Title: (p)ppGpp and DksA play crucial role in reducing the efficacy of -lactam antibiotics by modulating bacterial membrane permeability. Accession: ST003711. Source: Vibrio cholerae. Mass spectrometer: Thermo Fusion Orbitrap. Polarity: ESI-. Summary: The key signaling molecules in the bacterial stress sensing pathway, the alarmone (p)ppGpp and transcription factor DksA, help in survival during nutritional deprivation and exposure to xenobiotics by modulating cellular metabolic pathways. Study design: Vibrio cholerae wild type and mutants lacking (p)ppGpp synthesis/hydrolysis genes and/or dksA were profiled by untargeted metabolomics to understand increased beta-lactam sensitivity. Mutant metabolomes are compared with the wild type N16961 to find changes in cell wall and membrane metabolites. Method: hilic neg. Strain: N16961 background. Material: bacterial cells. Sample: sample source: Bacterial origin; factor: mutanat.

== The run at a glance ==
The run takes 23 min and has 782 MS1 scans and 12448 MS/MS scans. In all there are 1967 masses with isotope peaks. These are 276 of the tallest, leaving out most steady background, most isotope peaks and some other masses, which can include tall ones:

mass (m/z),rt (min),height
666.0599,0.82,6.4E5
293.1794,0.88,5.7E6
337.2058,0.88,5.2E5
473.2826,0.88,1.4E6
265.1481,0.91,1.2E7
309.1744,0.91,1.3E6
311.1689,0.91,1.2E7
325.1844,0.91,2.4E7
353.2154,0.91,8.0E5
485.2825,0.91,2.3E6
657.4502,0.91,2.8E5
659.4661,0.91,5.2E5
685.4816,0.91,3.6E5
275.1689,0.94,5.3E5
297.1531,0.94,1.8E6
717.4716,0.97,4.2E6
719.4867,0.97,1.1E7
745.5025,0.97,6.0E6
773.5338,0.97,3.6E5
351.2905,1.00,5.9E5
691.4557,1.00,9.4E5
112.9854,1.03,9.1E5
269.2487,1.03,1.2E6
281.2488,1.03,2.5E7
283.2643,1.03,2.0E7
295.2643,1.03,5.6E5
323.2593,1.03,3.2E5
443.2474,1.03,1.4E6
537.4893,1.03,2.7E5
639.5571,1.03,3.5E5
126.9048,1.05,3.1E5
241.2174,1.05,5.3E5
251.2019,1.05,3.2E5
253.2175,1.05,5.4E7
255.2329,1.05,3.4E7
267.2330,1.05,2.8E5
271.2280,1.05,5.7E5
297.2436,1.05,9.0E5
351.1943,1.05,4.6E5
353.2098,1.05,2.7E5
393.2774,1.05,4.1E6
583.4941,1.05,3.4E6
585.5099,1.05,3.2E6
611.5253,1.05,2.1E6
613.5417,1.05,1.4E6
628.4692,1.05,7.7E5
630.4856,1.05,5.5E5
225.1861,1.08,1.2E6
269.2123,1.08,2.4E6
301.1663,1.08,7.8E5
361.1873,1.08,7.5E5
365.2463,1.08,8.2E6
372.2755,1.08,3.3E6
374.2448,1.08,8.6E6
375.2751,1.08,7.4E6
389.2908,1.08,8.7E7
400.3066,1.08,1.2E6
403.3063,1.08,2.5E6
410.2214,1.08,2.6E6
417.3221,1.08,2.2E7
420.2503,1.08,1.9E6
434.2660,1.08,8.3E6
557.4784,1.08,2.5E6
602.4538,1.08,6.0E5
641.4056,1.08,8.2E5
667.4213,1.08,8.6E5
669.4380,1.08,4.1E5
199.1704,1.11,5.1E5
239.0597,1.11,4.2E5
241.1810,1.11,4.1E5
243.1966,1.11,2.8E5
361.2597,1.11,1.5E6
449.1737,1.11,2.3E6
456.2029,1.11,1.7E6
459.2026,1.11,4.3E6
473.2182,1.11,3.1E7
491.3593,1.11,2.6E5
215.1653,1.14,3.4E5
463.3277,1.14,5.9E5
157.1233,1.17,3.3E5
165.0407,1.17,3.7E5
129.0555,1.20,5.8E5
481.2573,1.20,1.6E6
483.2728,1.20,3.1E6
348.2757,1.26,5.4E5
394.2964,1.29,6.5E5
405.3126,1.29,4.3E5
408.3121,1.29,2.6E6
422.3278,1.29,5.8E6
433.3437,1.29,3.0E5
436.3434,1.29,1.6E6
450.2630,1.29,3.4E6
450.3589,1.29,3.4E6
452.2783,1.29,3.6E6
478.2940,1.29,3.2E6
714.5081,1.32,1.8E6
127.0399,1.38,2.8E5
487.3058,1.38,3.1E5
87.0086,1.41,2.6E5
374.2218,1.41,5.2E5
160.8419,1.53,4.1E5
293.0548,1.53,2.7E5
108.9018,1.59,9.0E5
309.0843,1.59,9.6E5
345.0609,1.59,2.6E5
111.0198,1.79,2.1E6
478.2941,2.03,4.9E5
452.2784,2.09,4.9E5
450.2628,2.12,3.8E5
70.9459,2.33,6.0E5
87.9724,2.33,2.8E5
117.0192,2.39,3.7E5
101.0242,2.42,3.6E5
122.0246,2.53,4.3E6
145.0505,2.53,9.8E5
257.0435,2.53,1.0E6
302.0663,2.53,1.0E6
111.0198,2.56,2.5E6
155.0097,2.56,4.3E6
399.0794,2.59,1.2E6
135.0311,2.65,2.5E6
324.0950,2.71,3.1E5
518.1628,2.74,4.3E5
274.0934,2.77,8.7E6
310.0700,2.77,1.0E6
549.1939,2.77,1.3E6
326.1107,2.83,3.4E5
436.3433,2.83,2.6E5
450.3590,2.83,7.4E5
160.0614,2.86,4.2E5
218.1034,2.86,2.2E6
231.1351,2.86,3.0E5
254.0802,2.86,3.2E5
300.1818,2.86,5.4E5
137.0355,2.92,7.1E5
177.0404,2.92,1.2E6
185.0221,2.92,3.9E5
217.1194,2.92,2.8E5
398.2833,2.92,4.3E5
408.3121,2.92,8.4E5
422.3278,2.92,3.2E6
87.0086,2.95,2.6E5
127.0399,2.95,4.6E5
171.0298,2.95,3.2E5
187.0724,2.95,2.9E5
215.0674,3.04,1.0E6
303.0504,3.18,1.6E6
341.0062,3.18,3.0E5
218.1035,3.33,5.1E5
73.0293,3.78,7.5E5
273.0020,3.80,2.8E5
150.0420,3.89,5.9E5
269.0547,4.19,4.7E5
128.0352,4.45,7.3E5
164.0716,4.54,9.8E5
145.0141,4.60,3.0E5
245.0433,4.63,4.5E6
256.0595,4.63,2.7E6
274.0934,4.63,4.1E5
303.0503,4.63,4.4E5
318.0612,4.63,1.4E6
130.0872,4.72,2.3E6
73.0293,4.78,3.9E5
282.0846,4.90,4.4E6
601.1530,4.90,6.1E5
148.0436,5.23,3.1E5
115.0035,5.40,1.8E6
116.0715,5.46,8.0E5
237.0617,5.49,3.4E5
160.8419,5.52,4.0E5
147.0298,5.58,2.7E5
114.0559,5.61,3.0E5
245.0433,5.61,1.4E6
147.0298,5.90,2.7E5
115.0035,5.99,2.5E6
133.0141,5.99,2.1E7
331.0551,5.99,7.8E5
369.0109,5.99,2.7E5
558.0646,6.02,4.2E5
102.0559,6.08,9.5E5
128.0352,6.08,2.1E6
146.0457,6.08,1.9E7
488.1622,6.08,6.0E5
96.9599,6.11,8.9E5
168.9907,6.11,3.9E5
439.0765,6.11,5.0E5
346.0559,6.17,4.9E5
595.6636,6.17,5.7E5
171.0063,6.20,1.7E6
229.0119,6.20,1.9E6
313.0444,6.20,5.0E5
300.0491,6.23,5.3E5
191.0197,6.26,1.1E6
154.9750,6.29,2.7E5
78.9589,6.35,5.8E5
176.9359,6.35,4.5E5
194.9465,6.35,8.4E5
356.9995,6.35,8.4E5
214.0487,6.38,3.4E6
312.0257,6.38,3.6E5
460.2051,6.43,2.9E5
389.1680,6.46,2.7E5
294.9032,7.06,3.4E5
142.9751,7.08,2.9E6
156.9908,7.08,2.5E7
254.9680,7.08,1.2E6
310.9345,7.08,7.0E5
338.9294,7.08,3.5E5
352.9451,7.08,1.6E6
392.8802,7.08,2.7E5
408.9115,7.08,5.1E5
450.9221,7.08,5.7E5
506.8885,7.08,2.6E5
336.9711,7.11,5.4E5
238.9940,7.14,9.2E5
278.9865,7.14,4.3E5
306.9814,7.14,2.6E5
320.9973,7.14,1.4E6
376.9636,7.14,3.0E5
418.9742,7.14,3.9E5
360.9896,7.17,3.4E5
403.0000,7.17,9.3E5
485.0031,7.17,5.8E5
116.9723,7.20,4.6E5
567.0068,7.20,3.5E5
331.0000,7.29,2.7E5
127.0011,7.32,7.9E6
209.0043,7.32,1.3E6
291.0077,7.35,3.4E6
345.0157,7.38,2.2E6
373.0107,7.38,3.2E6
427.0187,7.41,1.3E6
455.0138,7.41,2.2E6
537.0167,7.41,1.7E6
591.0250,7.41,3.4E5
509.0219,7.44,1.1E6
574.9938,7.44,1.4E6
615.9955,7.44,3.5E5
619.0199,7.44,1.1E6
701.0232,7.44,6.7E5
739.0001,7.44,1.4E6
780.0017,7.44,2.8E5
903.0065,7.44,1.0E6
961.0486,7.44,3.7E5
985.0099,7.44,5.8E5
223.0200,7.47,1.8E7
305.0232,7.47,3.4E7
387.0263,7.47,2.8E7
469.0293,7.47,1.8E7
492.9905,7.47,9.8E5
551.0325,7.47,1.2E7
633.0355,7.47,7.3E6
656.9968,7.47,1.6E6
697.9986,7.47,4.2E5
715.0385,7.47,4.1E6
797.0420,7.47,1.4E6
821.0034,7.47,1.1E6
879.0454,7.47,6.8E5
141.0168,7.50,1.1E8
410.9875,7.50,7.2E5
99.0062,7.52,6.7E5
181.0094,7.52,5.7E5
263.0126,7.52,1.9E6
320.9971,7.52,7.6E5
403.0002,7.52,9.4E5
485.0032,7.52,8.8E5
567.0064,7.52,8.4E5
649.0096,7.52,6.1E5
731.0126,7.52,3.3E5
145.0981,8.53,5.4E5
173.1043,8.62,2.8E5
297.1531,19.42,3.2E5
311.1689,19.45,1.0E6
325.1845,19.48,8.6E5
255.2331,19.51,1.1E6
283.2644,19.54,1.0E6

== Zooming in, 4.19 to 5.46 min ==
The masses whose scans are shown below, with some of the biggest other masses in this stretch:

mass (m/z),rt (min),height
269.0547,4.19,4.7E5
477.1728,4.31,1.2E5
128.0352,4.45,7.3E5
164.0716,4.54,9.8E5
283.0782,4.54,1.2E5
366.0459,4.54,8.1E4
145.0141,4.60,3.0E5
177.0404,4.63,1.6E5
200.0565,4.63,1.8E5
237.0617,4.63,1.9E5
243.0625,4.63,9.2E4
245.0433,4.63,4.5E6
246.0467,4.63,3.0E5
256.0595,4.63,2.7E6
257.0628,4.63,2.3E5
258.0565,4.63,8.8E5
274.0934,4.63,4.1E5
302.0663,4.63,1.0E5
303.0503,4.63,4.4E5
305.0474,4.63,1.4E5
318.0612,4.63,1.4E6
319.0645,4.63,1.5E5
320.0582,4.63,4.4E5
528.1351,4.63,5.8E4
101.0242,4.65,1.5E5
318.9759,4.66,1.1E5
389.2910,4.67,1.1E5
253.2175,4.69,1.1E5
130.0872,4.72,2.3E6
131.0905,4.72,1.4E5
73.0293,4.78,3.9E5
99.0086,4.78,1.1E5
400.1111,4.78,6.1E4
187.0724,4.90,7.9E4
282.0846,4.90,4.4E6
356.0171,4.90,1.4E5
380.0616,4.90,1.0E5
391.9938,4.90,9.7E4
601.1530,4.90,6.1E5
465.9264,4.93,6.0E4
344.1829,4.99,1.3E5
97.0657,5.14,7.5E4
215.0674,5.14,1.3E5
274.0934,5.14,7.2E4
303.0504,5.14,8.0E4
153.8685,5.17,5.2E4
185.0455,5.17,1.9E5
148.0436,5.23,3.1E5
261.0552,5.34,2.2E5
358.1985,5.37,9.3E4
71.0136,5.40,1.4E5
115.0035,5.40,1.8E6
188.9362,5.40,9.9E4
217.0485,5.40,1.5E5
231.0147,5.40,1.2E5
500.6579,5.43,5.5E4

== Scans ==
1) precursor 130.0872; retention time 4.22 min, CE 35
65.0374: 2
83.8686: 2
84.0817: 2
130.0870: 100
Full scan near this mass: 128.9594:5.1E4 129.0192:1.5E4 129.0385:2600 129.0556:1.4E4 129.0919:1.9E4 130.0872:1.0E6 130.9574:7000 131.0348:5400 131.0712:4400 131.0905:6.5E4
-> Best ion formula, uncertain: C6H12NO2-. May be an in-source fragment.

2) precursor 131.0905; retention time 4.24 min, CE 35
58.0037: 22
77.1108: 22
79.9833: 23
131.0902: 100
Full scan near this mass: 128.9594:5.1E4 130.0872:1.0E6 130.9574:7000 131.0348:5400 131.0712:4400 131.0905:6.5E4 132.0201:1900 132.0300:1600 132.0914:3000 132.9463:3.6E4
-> Best ion formula, uncertain: C6H12NO2-. The selected precursor is its M+1 isotope peak.

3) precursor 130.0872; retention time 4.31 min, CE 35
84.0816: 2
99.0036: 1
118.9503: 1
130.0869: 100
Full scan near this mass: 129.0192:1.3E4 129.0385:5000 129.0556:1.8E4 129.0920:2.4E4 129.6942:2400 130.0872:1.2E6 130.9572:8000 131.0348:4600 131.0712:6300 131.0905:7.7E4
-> Composition C6H12NO2-; not identified further.

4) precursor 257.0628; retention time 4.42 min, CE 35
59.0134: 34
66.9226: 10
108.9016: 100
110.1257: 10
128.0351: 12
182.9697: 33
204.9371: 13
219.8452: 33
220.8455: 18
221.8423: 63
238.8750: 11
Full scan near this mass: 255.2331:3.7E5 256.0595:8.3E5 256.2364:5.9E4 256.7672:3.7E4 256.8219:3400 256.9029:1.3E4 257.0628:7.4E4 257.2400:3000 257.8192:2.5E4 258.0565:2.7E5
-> Composition C8H15ClNO6-; not identified further. The selected precursor is its M+1 isotope peak.

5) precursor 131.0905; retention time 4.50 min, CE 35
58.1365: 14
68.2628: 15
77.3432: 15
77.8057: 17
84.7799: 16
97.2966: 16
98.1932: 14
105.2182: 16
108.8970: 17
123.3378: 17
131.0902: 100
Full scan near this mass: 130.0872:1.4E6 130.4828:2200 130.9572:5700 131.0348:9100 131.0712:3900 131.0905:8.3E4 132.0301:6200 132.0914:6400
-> Best ion formula, uncertain: C6H12NO2-. The selected precursor is its M+1 isotope peak.

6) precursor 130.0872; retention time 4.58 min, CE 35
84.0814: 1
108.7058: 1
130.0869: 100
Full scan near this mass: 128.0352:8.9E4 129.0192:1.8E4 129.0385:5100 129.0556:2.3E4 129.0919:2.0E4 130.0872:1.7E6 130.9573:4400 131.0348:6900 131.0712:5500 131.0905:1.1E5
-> Composition C6H12NO2-; not identified further. A better scan would help confirm this.

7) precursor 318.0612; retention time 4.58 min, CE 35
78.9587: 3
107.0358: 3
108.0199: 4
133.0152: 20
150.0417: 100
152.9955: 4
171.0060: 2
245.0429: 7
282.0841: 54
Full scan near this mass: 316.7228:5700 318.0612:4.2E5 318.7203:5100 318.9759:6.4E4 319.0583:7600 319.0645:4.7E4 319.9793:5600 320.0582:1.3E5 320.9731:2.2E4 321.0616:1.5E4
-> [M+Cl]- of C10H13N5O5, probably Guanosine, Nc1nc2c(ncn2C2OC(CO)C(O)C2O)c(=O)[nH]1.
Peak formulas, by exact mass: 282.0841 C10H12N5O5- (HCl lost); 152.9955 C4H6ClO4-; 150.0417 C5H4N5O- (piece *n1cnc2c(=O)[nH]c(N)nc21); 108.0199 C4H2N3O-
Structure candidates for C10H13N5O5 [M+Cl]-, most likely first: Guanosine, Nc1nc2c(ncn2C2OC(CO)C(O)C2O)c(=O)[nH]1 87%; none of these 13%

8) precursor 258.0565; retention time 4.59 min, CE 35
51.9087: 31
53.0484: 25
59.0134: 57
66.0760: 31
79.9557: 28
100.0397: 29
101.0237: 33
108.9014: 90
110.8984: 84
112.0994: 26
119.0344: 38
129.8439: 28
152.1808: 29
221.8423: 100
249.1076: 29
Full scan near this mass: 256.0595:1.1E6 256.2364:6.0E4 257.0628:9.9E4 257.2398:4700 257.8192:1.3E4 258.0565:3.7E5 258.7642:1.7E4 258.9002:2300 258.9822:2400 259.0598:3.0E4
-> Composition C8H15ClNO6-; not identified further. The selected precursor is its M+2 isotope peak.

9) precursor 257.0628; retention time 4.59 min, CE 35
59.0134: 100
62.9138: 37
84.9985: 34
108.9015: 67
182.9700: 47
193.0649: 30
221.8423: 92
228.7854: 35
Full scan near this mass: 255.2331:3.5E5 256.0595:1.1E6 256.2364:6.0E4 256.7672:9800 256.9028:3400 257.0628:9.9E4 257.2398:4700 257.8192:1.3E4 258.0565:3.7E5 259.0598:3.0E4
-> Composition C8H15ClNO6-; not identified further. The selected precursor is its M+1 isotope peak.

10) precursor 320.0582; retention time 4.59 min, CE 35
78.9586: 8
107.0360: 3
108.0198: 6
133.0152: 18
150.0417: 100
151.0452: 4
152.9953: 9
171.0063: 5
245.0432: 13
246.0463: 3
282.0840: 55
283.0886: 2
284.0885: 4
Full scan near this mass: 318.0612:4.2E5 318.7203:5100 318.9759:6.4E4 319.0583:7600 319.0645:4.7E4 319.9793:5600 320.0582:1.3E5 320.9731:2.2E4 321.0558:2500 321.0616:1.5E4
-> [M+Cl]- of C10H13N5O5, probably Guanosine, Nc1nc2c(ncn2C2OC(CO)C(O)C2O)c(=O)[nH]1. The selected precursor is its M+2 isotope peak.

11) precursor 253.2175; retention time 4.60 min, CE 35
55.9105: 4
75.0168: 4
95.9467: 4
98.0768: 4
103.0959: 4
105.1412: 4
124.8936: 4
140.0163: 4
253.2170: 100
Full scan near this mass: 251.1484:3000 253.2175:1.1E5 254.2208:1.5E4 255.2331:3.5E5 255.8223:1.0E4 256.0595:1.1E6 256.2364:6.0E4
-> Best ion formula, uncertain: C16H29O2-.

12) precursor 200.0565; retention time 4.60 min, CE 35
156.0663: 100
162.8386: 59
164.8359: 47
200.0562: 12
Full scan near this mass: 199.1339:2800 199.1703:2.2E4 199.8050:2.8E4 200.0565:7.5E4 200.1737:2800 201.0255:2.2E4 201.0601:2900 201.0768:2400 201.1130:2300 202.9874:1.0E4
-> Best ion formula, uncertain: C8H10NO5-.

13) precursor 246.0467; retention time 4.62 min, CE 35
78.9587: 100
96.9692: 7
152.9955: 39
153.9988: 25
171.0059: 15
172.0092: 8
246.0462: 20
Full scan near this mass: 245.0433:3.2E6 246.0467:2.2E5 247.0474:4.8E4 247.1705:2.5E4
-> Tentatively glycero-3-phospho-(1'-glycerol), O=P(O)(OCC(O)CO)OCC(O)CO (C6H15O8P, [M-H]-). The selected precursor is its M+1 isotope peak.

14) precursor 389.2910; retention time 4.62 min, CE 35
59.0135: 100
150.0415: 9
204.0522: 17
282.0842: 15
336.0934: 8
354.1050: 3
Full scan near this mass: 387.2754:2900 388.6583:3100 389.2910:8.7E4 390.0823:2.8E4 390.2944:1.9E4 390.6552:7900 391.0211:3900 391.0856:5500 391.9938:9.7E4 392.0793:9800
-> Best ion formula, uncertain: C21H41O6-.
Peak formulas, by exact mass: 59.0135 C2H3O2-

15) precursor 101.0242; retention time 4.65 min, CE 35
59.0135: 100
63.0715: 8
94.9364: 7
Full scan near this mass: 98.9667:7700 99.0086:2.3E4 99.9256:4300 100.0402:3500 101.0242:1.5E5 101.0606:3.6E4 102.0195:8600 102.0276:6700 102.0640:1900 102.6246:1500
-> Best ion formula, uncertain: C4H5O3-.
Peak formulas, by exact mass: 59.0135 C2H3O2- (C2H2O lost)
Structure candidates for C4H6O3 [M-H]-, most likely first: Acetic anhydride, CC(=O)OC(C)=O 15%; none of these 85%

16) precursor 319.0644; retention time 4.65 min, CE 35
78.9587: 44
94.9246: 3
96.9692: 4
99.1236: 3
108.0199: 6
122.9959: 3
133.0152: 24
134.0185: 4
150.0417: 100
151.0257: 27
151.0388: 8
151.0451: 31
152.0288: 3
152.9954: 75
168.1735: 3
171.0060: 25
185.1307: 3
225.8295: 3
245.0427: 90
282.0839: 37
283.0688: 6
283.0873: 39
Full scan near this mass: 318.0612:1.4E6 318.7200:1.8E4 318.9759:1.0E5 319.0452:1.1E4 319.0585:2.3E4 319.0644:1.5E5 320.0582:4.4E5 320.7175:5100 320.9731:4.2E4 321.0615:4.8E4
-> [M+Cl]- of C10H13N5O5, probably Guanosine, Nc1nc2c(ncn2C2OC(CO)C(O)C2O)c(=O)[nH]1. The selected precursor is its M+1 isotope peak.

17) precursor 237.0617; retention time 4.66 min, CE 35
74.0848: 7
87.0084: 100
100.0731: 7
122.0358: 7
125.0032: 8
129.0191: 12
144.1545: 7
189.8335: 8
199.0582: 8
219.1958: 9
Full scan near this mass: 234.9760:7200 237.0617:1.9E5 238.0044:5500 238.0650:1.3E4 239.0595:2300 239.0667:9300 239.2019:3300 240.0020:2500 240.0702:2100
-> Likely formula C8H14O8 ([M-H]-, ion C8H13O8-).
Peak formulas, by exact mass: 129.0191 C5H5O4-; 87.0084 C3H3O3-

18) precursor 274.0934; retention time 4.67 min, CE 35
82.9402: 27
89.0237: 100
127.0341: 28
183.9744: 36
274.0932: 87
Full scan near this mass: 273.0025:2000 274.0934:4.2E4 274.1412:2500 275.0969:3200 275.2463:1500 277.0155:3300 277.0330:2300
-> Likely formula C11H17NO7 ([M-H]-, ion C11H16NO7-).
Peak formulas, by exact mass: 274.0932 C11H16NO7- (precursor); 89.0237 C3H5O3-
Structure candidates for C11H17NO7 [M-H]-, most likely first: CC(O)=NC1C2OCC(O2)C(O)C1OC(C)C(=O)O 35%; CC(=O)NC1C2COC(O2)C(O)C1OC(C)C(=O)O 3%; O=C(O)CCOC(=O)C1CC(OCCC(=O)O)CN1 3%; none of these 59%

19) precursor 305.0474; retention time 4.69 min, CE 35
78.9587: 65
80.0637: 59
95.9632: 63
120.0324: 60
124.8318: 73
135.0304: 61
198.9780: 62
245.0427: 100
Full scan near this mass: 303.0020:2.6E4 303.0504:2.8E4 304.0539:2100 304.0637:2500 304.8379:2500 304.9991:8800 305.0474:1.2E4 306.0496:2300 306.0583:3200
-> Likely formula C10H12N4O5 ([M+Cl]-, ion C10H12ClN4O5-). The selected precursor is its M+2 isotope peak.

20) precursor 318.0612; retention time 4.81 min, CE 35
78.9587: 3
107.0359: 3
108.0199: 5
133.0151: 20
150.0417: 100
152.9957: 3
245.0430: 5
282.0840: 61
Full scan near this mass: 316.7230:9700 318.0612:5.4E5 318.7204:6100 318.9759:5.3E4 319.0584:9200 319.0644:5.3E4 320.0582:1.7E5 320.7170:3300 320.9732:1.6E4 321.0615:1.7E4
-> [M+Cl]- of C10H13N5O5, probably Guanosine, Nc1nc2c(ncn2C2OC(CO)C(O)C2O)c(=O)[nH]1. Likely class: Purine nucleosides.
Peak formulas, by exact mass: 282.0840 C10H12N5O5- (HCl lost); 245.0430 C8H10ClN4O3- (C2H3NO2 lost); 150.0417 C5H4N5O- (piece *n1cnc2c(=O)[nH]c(N)nc21); 108.0199 C4H2N3O-
Structure candidates for C10H13N5O5 [M+Cl]-, most likely first: Guanosine, Nc1nc2c(ncn2C2OC(CO)C(O)C2O)c(=O)[nH]1 87%; none of these 13%

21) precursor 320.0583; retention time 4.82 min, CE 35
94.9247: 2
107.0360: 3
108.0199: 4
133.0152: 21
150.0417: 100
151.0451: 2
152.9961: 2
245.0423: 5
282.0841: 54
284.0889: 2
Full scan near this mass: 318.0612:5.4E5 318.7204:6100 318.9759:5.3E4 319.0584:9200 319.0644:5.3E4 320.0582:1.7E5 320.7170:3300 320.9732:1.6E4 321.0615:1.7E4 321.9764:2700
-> [M+Cl]- of C10H13N5O5, probably Guanosine, Nc1nc2c(ncn2C2OC(CO)C(O)C2O)c(=O)[nH]1. The selected precursor is its M+2 isotope peak.

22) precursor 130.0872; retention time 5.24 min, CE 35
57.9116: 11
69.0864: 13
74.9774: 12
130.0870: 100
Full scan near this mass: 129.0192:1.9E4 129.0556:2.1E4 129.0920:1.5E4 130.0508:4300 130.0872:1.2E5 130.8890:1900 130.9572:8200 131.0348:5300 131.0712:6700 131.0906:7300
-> Best ion formula, uncertain: C6H12NO2-. A better scan would help confirm this.

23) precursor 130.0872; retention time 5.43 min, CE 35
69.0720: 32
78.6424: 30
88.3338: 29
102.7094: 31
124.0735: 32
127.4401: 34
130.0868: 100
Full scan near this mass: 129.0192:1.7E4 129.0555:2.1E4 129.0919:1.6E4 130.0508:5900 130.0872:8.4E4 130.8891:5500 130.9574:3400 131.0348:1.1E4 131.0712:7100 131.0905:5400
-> Best ion formula, uncertain: C6H12NO2-. A better scan would help confirm this. Some main peaks are unassigned, so the spectrum may be mixed.

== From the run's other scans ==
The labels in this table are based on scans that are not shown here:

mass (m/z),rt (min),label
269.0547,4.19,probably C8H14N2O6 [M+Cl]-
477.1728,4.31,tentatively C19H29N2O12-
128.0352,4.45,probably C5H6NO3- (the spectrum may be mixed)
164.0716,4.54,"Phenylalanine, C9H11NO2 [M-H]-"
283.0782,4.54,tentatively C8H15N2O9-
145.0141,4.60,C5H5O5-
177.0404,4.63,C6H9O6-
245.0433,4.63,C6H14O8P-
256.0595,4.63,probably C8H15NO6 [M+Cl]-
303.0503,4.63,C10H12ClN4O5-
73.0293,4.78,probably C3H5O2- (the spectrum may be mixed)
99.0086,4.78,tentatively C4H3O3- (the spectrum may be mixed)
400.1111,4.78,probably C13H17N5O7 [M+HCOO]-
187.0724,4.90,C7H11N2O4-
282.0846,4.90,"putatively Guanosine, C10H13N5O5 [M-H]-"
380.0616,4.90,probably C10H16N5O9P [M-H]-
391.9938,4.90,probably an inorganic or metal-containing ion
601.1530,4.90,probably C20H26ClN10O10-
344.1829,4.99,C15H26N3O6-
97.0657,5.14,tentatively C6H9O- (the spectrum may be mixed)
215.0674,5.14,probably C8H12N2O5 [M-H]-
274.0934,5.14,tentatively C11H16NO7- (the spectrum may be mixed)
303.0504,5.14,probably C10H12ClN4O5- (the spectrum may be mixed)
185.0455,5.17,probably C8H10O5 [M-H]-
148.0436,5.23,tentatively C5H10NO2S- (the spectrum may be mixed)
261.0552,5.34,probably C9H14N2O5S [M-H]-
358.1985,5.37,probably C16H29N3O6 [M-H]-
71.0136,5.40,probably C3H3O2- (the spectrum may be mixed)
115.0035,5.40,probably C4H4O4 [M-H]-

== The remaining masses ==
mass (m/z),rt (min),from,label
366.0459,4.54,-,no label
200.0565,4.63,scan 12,tentatively C8H10NO5-
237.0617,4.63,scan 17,probably C8H14O8 [M-H]-
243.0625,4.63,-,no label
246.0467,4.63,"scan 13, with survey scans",probably an isotope peak of 245.0433
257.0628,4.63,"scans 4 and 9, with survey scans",probably an isotope peak of 256.0595
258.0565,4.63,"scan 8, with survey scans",probably an isotope peak of 256.0595
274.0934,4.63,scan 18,probably C11H17NO7 [M-H]-
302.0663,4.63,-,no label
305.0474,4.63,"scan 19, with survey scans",probably an isotope peak of 303.0503
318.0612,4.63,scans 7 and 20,"likely Guanosine, C10H13N5O5 [M+Cl]-"
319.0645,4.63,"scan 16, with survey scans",probably an isotope peak of 318.0612
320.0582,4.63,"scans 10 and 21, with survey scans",probably an isotope peak of 318.0612
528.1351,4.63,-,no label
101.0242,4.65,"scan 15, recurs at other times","tentatively C4H5O3- (perhaps background, or a peak's tail)"
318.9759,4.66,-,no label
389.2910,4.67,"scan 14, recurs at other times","tentatively C21H41O6- (perhaps background, or a peak's tail)"
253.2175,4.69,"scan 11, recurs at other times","tentatively C16H29O2- (perhaps background, or a peak's tail)"
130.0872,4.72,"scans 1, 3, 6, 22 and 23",tentatively C6H12NO2-
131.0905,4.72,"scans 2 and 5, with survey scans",probably an isotope peak of 130.0872
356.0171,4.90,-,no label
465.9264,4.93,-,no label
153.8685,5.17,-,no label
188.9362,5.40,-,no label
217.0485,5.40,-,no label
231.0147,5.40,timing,probably [2M-H]- of the molecule that gives 115.0035 (C4H4O4)
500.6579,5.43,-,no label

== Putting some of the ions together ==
- At 5.40 min, 2 masses probably come from one molecule, C4H4O4: 115.0035 [M-H]- and 231.0147 [2M-H]-.